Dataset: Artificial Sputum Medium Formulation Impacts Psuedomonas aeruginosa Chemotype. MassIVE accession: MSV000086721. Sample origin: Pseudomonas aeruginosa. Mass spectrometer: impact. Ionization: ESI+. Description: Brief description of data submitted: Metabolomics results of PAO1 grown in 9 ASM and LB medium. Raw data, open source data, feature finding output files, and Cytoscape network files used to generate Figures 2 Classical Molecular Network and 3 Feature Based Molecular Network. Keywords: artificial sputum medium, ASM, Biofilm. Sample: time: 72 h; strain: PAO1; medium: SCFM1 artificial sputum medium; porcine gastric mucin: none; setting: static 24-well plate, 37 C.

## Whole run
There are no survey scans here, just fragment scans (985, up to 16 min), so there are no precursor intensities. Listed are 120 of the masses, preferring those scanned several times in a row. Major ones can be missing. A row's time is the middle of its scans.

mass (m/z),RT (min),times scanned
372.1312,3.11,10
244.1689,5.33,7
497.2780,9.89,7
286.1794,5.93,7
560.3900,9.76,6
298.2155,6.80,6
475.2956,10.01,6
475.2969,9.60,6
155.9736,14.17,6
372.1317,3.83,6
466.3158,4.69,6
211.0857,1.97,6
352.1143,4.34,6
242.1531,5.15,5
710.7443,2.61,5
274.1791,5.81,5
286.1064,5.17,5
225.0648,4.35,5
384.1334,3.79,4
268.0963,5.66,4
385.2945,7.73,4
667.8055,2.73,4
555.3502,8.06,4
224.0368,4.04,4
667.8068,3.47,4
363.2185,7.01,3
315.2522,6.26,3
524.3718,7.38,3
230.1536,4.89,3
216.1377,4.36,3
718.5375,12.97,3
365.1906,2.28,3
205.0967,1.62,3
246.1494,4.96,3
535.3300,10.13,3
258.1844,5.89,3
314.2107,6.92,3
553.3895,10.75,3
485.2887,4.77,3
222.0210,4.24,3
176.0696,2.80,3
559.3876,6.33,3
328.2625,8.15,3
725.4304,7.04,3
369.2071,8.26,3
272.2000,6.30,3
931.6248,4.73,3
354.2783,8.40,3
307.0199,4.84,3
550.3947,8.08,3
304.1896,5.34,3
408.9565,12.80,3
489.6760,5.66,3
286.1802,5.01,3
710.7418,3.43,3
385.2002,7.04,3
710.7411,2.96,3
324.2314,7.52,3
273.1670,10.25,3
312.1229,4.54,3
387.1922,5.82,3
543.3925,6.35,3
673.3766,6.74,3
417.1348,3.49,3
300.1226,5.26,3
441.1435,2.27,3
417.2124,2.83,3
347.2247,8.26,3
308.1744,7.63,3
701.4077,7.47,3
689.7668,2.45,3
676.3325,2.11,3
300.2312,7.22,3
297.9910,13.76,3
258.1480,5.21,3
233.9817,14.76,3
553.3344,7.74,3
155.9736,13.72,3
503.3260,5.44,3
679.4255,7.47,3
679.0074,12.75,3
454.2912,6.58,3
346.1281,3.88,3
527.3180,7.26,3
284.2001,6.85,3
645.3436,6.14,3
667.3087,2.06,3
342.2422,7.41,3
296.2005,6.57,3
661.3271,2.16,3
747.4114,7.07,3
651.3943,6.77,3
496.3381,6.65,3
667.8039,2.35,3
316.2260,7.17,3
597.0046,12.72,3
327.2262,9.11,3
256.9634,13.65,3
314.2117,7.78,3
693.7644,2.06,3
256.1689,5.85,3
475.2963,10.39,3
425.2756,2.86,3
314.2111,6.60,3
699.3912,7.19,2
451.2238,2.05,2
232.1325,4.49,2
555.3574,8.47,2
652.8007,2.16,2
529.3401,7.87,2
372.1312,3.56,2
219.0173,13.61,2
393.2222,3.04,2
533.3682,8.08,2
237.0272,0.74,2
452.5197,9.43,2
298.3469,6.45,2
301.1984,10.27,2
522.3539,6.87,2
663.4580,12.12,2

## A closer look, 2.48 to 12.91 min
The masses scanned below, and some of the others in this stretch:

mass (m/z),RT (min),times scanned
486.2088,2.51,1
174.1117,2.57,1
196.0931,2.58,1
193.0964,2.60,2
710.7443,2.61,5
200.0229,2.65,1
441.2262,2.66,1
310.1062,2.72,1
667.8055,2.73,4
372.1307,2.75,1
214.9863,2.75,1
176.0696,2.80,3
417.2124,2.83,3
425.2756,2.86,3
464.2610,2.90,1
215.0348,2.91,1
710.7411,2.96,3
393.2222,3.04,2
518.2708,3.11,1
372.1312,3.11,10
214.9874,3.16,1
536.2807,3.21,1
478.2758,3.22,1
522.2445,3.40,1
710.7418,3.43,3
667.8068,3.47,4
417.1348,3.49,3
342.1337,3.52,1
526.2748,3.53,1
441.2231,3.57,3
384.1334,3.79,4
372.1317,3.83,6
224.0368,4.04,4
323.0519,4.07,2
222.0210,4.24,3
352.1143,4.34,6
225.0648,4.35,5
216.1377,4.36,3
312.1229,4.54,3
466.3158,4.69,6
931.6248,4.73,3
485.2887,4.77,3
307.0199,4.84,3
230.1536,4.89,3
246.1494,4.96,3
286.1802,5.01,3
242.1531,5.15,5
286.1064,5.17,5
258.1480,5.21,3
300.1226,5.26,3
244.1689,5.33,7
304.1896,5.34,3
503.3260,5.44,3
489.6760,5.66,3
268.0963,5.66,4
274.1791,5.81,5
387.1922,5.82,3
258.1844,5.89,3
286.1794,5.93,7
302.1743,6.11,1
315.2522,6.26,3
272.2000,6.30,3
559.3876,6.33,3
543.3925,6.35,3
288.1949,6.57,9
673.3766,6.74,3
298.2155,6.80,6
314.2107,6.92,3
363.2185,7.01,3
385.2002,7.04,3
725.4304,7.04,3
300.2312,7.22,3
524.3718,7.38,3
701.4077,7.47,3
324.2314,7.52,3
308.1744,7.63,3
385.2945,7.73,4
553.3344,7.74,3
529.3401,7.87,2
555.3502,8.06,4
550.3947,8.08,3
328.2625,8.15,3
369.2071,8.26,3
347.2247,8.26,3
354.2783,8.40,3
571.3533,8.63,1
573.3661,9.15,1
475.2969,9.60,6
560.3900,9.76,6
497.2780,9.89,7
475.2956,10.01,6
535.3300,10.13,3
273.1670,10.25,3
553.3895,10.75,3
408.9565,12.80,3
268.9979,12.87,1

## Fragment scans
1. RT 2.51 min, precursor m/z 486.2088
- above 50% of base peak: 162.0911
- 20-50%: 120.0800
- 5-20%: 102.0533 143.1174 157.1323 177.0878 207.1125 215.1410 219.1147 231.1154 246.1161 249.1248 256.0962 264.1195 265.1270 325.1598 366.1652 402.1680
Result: By mass alone: 143.1174 C7H15N2O+, 120.0800 C8H10N+.

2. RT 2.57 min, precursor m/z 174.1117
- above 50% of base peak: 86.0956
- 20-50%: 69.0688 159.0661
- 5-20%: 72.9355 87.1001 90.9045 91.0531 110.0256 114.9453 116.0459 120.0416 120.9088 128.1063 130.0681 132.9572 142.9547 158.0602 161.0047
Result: Ion C8H16NO3+, likely [M+H]+ of C8H15NO3; structure open. (p = 0.88). Class: Carboxylic acids and derivatives.
Structure candidates for C8H15NO3 [M+H]+, most likely first: N-Acetyl-allo-isoleucine, CCC(C)C(NC(C)=O)C(=O)O (23%); N-acetyl-l-leucine, CC(=O)NC(CC(C)C)C(=O)O (8%); N-acetyl-d-norleucine, CCCCC(NC(C)=O)C(=O)O (4%); not listed (65%)
Peak formulas, by exact mass: 128.1063: C7H14NO+ loss of CH2O2; 91.0531: C7H7+; 86.0956: C5H12N+ loss of C3H4O3; 69.0688: C5H9+ loss of C3H7NO3

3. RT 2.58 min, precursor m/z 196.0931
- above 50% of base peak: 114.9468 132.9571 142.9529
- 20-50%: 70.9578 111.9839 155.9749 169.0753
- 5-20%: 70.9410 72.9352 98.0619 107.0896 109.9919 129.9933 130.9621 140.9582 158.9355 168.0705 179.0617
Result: Elutes with scan 2, and together they fit one molecule, C8H15NO3, as [M+H]+ there and [M+Na]+ here. So this ion is probably C8H15NNaO3+.

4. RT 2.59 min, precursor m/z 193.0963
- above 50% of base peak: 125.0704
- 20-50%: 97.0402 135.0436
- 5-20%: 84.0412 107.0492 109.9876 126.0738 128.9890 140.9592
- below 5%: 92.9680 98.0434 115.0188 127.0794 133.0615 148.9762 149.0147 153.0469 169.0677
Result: Ion C10H13N2O2+, likely [M+H]+ of C10H12N2O2; structure open. A better scan would help confirm this. (p = 0.80).
Peak formulas, by exact mass: 135.0436: C8H7O2+ loss of C2H6N2; 125.0704: C6H9N2O+ loss of C4H4O; 107.0492: C7H7O+ loss of C3H6N2O

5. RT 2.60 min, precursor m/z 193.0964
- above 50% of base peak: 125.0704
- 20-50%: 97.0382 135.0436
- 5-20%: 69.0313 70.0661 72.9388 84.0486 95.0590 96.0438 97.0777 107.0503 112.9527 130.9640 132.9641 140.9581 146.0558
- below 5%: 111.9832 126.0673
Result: Ion C10H13N2O2+, likely [M+H]+ of C10H12N2O2; structure open. A better scan would help confirm this. (p = 0.80).
Peak formulas, by exact mass: 135.0436: C8H7O2+ loss of C2H6N2; 125.0704: C6H9N2O+ loss of C4H4O; 97.0382: C4H5N2O+ loss of C6H8O; 96.0438: C5H6NO+ loss of C5H7NO; 95.0590: C5H7N2+ loss of C5H6O2

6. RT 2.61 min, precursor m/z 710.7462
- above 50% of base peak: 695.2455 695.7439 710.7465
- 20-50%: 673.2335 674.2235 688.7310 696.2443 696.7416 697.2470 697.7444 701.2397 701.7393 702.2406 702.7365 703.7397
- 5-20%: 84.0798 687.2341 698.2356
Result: By mass alone: 84.0798 C5H10N+.

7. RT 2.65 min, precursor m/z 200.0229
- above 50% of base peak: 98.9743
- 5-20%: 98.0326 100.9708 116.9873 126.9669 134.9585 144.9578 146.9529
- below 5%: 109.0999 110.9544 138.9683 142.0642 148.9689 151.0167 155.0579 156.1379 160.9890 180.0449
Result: Likely inorganic or metal-containing ion. (p = 0.65)

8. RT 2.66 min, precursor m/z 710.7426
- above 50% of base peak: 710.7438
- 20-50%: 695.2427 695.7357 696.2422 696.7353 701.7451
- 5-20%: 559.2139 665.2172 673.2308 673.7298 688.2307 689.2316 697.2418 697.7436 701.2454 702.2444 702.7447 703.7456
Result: Unassigned.

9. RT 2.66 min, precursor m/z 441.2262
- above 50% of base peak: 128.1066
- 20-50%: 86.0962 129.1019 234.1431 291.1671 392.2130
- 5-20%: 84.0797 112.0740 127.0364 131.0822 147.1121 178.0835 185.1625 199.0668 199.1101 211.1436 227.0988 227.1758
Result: By mass alone: 147.1121 C6H15N2O2+, 129.1019 C6H13N2O+, 128.1066 C7H14NO+, 86.0962 C5H12N+, 84.0797 C5H10N+.

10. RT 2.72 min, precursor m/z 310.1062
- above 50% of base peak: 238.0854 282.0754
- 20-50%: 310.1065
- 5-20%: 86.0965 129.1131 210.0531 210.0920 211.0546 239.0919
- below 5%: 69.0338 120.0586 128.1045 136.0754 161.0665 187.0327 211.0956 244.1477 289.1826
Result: Ion formula probably C18H16NO4+. (p = 0.58).
Peak formulas, by exact mass: 310.1065: C18H16NO4+ precursor; 282.0754: C16H12NO4+ loss of C2H4; 239.0919: C15H13NO2+•; 238.0854: C15H12NO2+ loss of C3H4O2; 210.0531: C13H8NO2+ loss of C5H8O2; 136.0754: C8H10NO+ loss of C10H6O3

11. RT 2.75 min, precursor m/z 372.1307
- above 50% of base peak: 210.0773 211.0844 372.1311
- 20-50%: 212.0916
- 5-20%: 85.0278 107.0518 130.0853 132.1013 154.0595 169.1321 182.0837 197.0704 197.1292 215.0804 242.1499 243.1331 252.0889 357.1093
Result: [M+H]+ of C20H16F3N3O; best candidate, uncertain: O=C(Nc1cccc(C(F)(F)F)c1)c1ccccc1NCc1ccncc1. A better scan would help confirm this. (p = 0.61).
Structure candidates for C20H16F3N3O [M+H]+, most likely first: O=C(Nc1cccc(C(F)(F)F)c1)c1ccccc1NCc1ccncc1 (61%); not listed (39%)
Peak formulas, by exact mass: 372.1311: C20H17F3N3O+ precursor; 211.0844: C13H11N2O+ loss of C7H6F3N; 210.0773: C13H10N2O+•; 197.0704: C12H9N2O+ loss of C8H8F3N

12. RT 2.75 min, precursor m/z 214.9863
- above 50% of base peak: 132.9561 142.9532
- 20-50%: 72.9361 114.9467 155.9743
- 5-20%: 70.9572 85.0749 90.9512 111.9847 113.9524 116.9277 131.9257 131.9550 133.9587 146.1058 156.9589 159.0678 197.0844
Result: Likely inorganic or metal-containing ion. (p = 0.80)

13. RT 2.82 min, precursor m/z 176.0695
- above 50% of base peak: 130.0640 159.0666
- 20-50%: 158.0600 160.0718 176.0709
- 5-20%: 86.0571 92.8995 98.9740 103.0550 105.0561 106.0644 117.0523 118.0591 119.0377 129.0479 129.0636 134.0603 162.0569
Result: Ion C10H10NO2+, likely [M+H]+ of C10H9NO2; structure open. A better scan would help confirm this. (p = 0.92).
Structure candidates for C10H9NO2 [M+H]+, most likely first: 6-Methoxyquinoline N-oxide, COc1ccc2c(ccc[n+]2[O-])c1 (8%); Cc1cc(O)c2ccccc2[n+]1[O-] (in silico) (6%); 2-methoxy-1-oxidoquinolin-1-ium, COc1ccc2ccccc2[n+]1[O-] (3%); not listed (83%)
Peak formulas, by exact mass: 176.0709: C10H10NO2+ precursor; 159.0666: C10H9NO+•; 158.0600: C10H8NO+ loss of H2O; 134.0603: C8H8NO+ loss of C2H2O; 130.0640: C9H8N+ loss of CH2O2; 106.0644: C7H8N+ loss of C3H2O2

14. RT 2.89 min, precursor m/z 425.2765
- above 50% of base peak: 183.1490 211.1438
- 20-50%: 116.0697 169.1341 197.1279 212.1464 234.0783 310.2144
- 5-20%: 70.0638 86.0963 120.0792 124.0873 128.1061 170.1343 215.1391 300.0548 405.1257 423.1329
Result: Ion C21H37N4O5+, likely [M+H]+ of C21H36N4O5; structure open. A better scan would help confirm this. (p = 0.90).
Structure candidates for C21H36N4O5 [M+H]+, most likely first: CC(C)CC(N)C(=O)N1CCCC1C(=O)NC(C(=O)N1CCCC1C(=O)O)C(C)C (in silico) (12%); CCC(C)C(N)C(=O)N1CCCC1C(=O)NC(C(=O)N1CCCC1C(=O)O)C(C)C (in silico) (4%); not listed (84%)
Peak formulas, by exact mass: 310.2144: C19H26N4+•; 215.1391: C10H19N2O3+; 211.1438: C11H19N2O2+; 197.1279: C10H17N2O2+; 183.1490: C10H19N2O+; 128.1061: C7H14NO+; 120.0792: C8H10N+; 116.0697: C5H10NO2+; 86.0963: C5H12N+

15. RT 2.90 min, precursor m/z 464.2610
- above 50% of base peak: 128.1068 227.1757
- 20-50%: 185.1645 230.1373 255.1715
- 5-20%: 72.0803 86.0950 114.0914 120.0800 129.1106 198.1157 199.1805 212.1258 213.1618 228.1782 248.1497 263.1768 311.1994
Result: By mass alone: 128.1068 C7H14NO+, 120.0800 C8H10N+, 114.0914 C6H12NO+, 72.0803 C4H10N+.

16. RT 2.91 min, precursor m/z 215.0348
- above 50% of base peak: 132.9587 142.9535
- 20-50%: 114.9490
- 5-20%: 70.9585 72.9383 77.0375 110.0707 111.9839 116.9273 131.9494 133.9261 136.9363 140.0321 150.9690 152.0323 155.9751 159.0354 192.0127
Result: Likely inorganic or metal-containing ion. (p = 0.65)

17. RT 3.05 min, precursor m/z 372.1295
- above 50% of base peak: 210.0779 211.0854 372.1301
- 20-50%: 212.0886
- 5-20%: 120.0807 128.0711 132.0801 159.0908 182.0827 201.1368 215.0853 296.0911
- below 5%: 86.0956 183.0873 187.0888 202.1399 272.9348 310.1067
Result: [M+H]+ of C20H16F3N3O; best candidate, uncertain: O=C(Nc1cccc(C(F)(F)F)c1)c1ccccc1NCc1ccncc1. A better scan would help confirm this. (p = 0.58).
Structure candidates for C20H16F3N3O [M+H]+, most likely first: O=C(Nc1cccc(C(F)(F)F)c1)c1ccccc1NCc1ccncc1 (58%); not listed (42%)
Peak formulas, by exact mass: 372.1301: C20H17F3N3O+ precursor; 211.0854: C13H11N2O+ loss of C7H6F3N; 210.0779: C13H10N2O+•; 159.0908: C10H11N2+; 132.0801: C9H10N+; 86.0956: C5H12N+

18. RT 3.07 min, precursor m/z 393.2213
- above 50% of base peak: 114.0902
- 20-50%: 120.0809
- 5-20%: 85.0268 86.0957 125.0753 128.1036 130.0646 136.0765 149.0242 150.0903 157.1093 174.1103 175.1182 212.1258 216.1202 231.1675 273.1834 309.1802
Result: Ion formula probably C17H33N2O8+. A better scan would help confirm this. (p = 0.71).
Peak formulas, by exact mass: 309.1802: C16H25N2O4+; 150.0903: C9H12NO+; 130.0646: C9H8N+; 120.0809: C8H10N+; 114.0902: C6H12NO+; 86.0957: C5H12N+

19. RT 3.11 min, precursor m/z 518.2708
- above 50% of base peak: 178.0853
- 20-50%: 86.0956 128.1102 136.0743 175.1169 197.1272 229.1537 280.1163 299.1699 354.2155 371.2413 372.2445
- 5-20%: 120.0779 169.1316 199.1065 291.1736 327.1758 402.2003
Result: By mass alone: 86.0956 C5H12N+.

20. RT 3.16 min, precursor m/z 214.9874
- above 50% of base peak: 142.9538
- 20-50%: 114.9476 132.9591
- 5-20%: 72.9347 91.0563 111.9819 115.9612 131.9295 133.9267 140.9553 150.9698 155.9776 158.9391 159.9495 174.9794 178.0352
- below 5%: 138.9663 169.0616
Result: Likely inorganic or metal-containing ion. (p = 0.80)

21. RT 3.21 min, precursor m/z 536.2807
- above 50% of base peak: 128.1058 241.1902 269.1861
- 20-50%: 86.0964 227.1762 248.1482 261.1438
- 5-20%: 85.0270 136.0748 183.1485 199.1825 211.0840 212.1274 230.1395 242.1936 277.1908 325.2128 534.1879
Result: By mass alone: 86.0964 C5H12N+.

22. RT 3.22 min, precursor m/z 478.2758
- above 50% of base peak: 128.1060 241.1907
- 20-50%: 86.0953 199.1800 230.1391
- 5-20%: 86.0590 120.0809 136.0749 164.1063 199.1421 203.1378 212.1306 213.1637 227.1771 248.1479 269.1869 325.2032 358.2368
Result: Ion C21H40N3O9+, likely [M+H]+ of C21H39N3O9; structure open. (p = 0.85).
Peak formulas, by exact mass: 248.1479: C11H22NO5+; 241.1907: C13H25N2O2+; 230.1391: C14H18N2O+•; 227.1771: C17H23+; 213.1637: C16H21+; 212.1306: C14H16N2+•; 203.1378: C9H19N2O3+; 199.1800: C11H23N2O+; 199.1421: C10H19N2O2+; 164.1063: C10H14NO+; 136.0749: C8H10NO+; 128.1060: C7H14NO+; 120.0809: C8H10N+; 86.0953: C5H12N+; 86.0590: C4H8NO+

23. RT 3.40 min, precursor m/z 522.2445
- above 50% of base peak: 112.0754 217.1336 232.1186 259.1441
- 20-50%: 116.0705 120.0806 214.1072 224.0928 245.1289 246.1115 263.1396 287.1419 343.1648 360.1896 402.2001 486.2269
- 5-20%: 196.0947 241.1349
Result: Ion C25H36N3O9+, likely [M+H]+ of C25H35N3O9; structure open. (p = 0.87).
Structure candidates for C25H35N3O9 [M+H]+, most likely first: O=C(CN1CCCC1C(=O)NC(Cc1ccccc1)C(=O)N1CCCC1C(=O)O)C(O)C(O)C(O)CO (in silico) (16%); not listed (84%)
Peak formulas, by exact mass: 402.2001: C21H28N3O5+ loss of C4H8O4; 360.1896: C19H26N3O4+ loss of C6H10O5; 343.1648: C19H23N2O4+ loss of C6H13NO5; 263.1396: C17H17N3+•; 259.1441: C15H19N2O2+; 246.1115: C14H16NO3+; 232.1186: C13H16N2O2+•; 224.0928: C14H12N2O+•; 217.1336: C13H17N2O+; 214.1072: C10H16NO4+; 120.0806: C8H10N+; 116.0705: C5H10NO2+; 112.0754: C6H10NO+

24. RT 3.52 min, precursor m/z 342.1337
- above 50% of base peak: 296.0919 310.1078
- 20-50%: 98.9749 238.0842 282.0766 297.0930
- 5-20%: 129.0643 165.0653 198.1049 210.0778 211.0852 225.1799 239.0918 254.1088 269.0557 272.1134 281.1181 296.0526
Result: Ion formula probably C19H20NO5+. A better scan would help confirm this.

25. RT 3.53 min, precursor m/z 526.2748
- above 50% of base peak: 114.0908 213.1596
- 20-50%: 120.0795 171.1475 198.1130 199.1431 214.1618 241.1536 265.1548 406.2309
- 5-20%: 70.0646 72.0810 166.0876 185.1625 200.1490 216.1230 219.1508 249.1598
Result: By mass alone: 120.0795 C8H10N+, 72.0810 C4H10N+, 70.0646 C4H8N+.

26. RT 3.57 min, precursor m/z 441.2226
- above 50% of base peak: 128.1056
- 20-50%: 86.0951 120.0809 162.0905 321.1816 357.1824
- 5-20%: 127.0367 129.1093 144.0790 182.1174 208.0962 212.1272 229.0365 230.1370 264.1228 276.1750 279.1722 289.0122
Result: Ion formula probably C21H33N2O8+. (p = 0.68).
Peak formulas, by exact mass: 279.1722: C20H23O+; 264.1228: C14H18NO4+ loss of C7H15NO4; 230.1370: C11H20NO4+; 212.1272: C11H18NO3+; 208.0962: C11H14NO3+; 182.1174: C10H16NO2+; 162.0905: C10H12NO+; 128.1056: C7H14NO+; 120.0809: C8H10N+; 86.0951: C5H12N+

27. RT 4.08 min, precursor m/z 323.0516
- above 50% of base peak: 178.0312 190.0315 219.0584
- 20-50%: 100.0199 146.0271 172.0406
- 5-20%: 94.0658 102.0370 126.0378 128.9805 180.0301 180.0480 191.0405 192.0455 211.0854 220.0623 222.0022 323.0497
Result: Ion C14H15N2O3S2+, likely [M+H]+ of C14H14N2O3S2; structure open. (p = 0.95). Class: Carboxylic acids and derivatives.
Structure candidates for C14H14N2O3S2 [M+H]+, most likely first: CN1C(C(=O)O)CSC1c1csc(-c2ccccc2O)n1 (48%); not listed (52%)
Peak formulas, by exact mass: 323.0497: C14H15N2O3S2+ precursor; 222.0022: C10H8NOS2+ loss of C4H7NO2; 219.0584: C11H11N2OS+ loss of C3H4O2S; 211.0854: C13H11N2O+ loss of CH4O2S2; 190.0315: C10H8NOS+ loss of C4H7NO2S; 178.0312: C9H8NOS+ loss of C5H7NO2S; 146.0271: C5H8NO2S+ loss of C9H7NOS; 102.0370: C4H8NS+

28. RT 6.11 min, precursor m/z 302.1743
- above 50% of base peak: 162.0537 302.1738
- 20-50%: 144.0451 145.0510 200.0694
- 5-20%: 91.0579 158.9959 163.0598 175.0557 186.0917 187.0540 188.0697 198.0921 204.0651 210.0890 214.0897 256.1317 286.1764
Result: The ion is C18H24NO3+. (p = 0.96).
Peak formulas, by exact mass: 302.1738: C18H24NO3+ precursor; 256.1317: C16H18NO2+ loss of C2H6O; 204.0651: C11H10NO3+ loss of C7H14; 200.0694: C12H10NO2+ loss of C6H14O; 188.0697: C11H10NO2+ loss of C7H14O; 162.0537: C9H8NO2+ loss of C9H16O; 145.0510: C9H7NO+•

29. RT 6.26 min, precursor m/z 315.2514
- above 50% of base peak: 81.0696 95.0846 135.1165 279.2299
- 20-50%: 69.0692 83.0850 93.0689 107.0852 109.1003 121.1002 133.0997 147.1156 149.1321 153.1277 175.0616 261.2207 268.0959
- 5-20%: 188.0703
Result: Ion C18H35O4+, likely [M+H]+ of C18H34O4; structure open. (p = 0.72).
Peak formulas, by exact mass: 279.2299: C18H31O2+ loss of 2 H2O; 261.2207: C18H29O+ loss of 3 H2O; 149.1321: C11H17+; 147.1156: C11H15+; 135.1165: C10H15+; 133.0997: C10H13+; 121.1002: C9H13+; 109.1003: C8H13+; 107.0852: C8H11+; 95.0846: C7H11+; 93.0689: C7H9+; 83.0850: C6H11+; 81.0696: C6H9+; 69.0692: C5H9+

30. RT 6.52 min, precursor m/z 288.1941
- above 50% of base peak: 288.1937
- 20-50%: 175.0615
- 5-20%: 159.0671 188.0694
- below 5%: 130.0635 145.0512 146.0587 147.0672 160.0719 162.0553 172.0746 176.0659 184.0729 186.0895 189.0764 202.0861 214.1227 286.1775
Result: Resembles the [M+H]+ spectrum of 1-Methyl-2-nonylquinolin-4(1H)-one (CCCCCCCCCc1cc(=O)c2ccccc2n1C, m/z 286.2165); the precursor differs by +O -CH2. (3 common, 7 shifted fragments) So [M+H]+ of C18H25NO2. The scaffold is a hypothesis.
Peak formulas, by exact mass: 288.1937: C18H26NO2+ precursor; 202.0861: C12H12NO2+ loss of C6H14; 188.0694: C11H10NO2+ loss of C7H16; 186.0895: C12H12NO+ loss of C6H14O; 175.0615: C10H9NO2+•; 172.0746: C11H10NO+ loss of C7H16O; 159.0671: C10H9NO+•; 146.0587: C9H8NO+ loss of C9H18O; 130.0635: C9H8N+ loss of C9H18O2

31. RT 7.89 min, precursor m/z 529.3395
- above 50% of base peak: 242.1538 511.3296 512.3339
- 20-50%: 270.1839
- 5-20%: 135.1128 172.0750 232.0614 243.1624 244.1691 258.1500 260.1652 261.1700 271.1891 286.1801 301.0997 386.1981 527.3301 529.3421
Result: Mass differences fit H2O to 511.3296.

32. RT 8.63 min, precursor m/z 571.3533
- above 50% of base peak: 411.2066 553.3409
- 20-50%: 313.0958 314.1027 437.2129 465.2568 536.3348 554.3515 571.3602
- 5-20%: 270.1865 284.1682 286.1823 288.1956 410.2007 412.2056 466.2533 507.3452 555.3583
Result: Mass differences fit H2O to 553.3409.

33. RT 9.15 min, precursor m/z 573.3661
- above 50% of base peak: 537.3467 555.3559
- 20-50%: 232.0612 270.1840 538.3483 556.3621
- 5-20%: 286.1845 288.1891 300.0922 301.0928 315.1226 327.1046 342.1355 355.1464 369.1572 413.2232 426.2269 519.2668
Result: Mass differences fit H2O to 555.3559, 2 H2O to 537.3467.

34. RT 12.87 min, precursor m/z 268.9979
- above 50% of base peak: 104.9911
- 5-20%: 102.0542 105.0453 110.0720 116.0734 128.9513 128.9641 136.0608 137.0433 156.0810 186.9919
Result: Probably not a sample metabolite as such: salt cluster ion, C6H9O6Na4+. (p = 0.97)

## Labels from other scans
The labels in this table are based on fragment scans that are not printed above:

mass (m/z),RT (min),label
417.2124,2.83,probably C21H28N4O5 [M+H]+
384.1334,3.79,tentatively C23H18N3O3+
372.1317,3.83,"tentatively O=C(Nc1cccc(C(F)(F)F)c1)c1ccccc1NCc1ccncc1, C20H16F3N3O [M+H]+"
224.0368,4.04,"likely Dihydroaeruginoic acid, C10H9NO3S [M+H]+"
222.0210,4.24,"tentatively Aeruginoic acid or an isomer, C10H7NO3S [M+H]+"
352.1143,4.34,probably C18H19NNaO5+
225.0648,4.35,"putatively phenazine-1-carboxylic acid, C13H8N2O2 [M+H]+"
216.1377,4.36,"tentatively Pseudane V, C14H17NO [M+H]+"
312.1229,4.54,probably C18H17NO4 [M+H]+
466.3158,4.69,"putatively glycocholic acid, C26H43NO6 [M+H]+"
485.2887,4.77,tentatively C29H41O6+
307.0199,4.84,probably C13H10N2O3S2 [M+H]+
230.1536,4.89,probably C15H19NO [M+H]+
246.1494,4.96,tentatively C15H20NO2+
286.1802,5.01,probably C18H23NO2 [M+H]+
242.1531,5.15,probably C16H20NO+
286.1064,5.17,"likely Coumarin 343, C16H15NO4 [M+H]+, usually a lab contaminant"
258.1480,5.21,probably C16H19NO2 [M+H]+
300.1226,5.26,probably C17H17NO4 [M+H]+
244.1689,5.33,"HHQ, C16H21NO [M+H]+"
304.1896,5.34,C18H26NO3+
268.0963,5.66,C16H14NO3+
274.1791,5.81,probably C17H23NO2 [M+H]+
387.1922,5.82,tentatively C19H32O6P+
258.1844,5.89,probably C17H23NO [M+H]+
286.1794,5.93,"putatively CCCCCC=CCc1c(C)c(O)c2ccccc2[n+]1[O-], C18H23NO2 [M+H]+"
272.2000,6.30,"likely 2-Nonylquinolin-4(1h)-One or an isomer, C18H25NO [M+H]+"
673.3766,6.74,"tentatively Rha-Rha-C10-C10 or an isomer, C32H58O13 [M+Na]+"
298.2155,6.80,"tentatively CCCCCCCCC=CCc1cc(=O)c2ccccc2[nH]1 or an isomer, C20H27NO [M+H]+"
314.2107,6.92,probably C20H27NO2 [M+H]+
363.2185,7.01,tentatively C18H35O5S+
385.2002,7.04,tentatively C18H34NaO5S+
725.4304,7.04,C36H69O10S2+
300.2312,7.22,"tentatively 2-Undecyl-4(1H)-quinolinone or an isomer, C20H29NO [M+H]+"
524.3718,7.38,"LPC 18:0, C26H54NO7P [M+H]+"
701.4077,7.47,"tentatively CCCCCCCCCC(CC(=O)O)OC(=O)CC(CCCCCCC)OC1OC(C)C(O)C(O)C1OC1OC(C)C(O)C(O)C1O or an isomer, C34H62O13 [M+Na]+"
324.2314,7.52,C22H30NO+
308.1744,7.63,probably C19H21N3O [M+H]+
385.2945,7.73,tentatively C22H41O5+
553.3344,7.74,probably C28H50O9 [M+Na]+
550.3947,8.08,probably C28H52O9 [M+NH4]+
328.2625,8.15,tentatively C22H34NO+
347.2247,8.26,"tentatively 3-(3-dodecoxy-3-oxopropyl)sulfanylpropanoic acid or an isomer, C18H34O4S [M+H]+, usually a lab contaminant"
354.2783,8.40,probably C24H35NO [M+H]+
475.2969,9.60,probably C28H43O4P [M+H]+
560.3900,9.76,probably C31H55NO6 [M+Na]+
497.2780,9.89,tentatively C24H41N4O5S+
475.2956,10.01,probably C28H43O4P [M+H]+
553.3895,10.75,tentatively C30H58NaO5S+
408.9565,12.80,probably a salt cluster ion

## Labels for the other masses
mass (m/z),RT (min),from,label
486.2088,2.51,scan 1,no label
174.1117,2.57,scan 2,probably C8H15NO3 [M+H]+
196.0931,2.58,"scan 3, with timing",probably [M+Na]+ of the molecule that gives 174.1117 (C8H15NO3)
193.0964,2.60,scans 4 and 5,probably C10H12N2O2 [M+H]+
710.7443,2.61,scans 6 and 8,no label
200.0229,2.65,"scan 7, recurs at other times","probably an inorganic or metal-containing ion (perhaps background, or a peak's tail)"
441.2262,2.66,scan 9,no label
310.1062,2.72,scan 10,tentatively C18H16NO4+
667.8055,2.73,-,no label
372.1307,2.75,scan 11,"tentatively O=C(Nc1cccc(C(F)(F)F)c1)c1ccccc1NCc1ccncc1, C20H16F3N3O [M+H]+"
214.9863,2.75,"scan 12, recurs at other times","probably an inorganic or metal-containing ion (perhaps background, or a peak's tail)"
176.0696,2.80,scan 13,probably C10H9NO2 [M+H]+
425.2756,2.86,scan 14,probably C21H36N4O5 [M+H]+
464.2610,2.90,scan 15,no label
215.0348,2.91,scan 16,probably an inorganic or metal-containing ion
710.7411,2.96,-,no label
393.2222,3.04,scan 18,tentatively C17H33N2O8+
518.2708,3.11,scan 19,no label
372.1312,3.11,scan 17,"tentatively O=C(Nc1cccc(C(F)(F)F)c1)c1ccccc1NCc1ccncc1, C20H16F3N3O [M+H]+"
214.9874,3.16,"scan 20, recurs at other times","probably an inorganic or metal-containing ion (perhaps background, or a peak's tail)"
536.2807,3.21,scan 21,no label
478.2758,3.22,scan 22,probably C21H39N3O9 [M+H]+
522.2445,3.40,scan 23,probably C25H35N3O9 [M+H]+
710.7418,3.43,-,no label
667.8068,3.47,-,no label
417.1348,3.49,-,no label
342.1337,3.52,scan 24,tentatively C19H20NO5+
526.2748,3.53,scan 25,no label
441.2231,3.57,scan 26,tentatively C21H33N2O8+
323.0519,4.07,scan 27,probably C14H14N2O3S2 [M+H]+
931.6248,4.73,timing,probably [2M+H]+ of the molecule that gives 466.3158 (putatively glycocholic acid)
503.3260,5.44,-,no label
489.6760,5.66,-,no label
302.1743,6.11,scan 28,C18H24NO3+
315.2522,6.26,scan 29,probably C18H34O4 [M+H]+
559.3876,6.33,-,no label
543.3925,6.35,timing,probably [2M+H]+ of the molecule that gives 272.2000 (likely 2-Nonylquinolin-4(1h)-One or an isomer)
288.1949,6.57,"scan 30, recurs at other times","probably C18H25NO2 [M+H]+ (perhaps background, or a peak's tail)"
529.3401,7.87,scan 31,no label
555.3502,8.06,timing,probably [M+Na]+ of the molecule that gives 550.3947 (C28H52O9)
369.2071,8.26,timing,"probably [M+Na]+ of the molecule that gives 347.2247 (C18H34O4S), usually a lab contaminant"
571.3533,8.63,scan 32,no label
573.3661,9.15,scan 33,no label
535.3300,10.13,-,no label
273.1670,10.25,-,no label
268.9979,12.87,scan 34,probably a salt cluster ion

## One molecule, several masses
- At 2.57 min, 2 masses probably come from one molecule, C8H15NO3: 174.1117 [M+H]+ and 196.0931 [M+Na]+.
- At 4.69 min, 2 masses probably come from one molecule, putatively glycocholic acid (C26H43NO6): 466.3158 [M+H]+ and 931.6248 [2M+H]+.
- At 6.30 min, 2 masses probably come from one molecule, likely 2-Nonylquinolin-4(1h)-One or an isomer (C18H25NO): 272.2000 [M+H]+ and 543.3925 [2M+H]+.
- At 8.08 min, 2 masses probably come from one molecule, C28H52O9: 550.3947 [M+NH4]+ and 555.3502 [M+Na]+.
- At 8.26 min, 2 masses probably come from one molecule, tentatively 3-(3-dodecoxy-3-oxopropyl)sulfanylpropanoic acid or an isomer (C18H34O4S), usually a lab contaminant: 347.2247 [M+H]+ and 369.2071 [M+Na]+.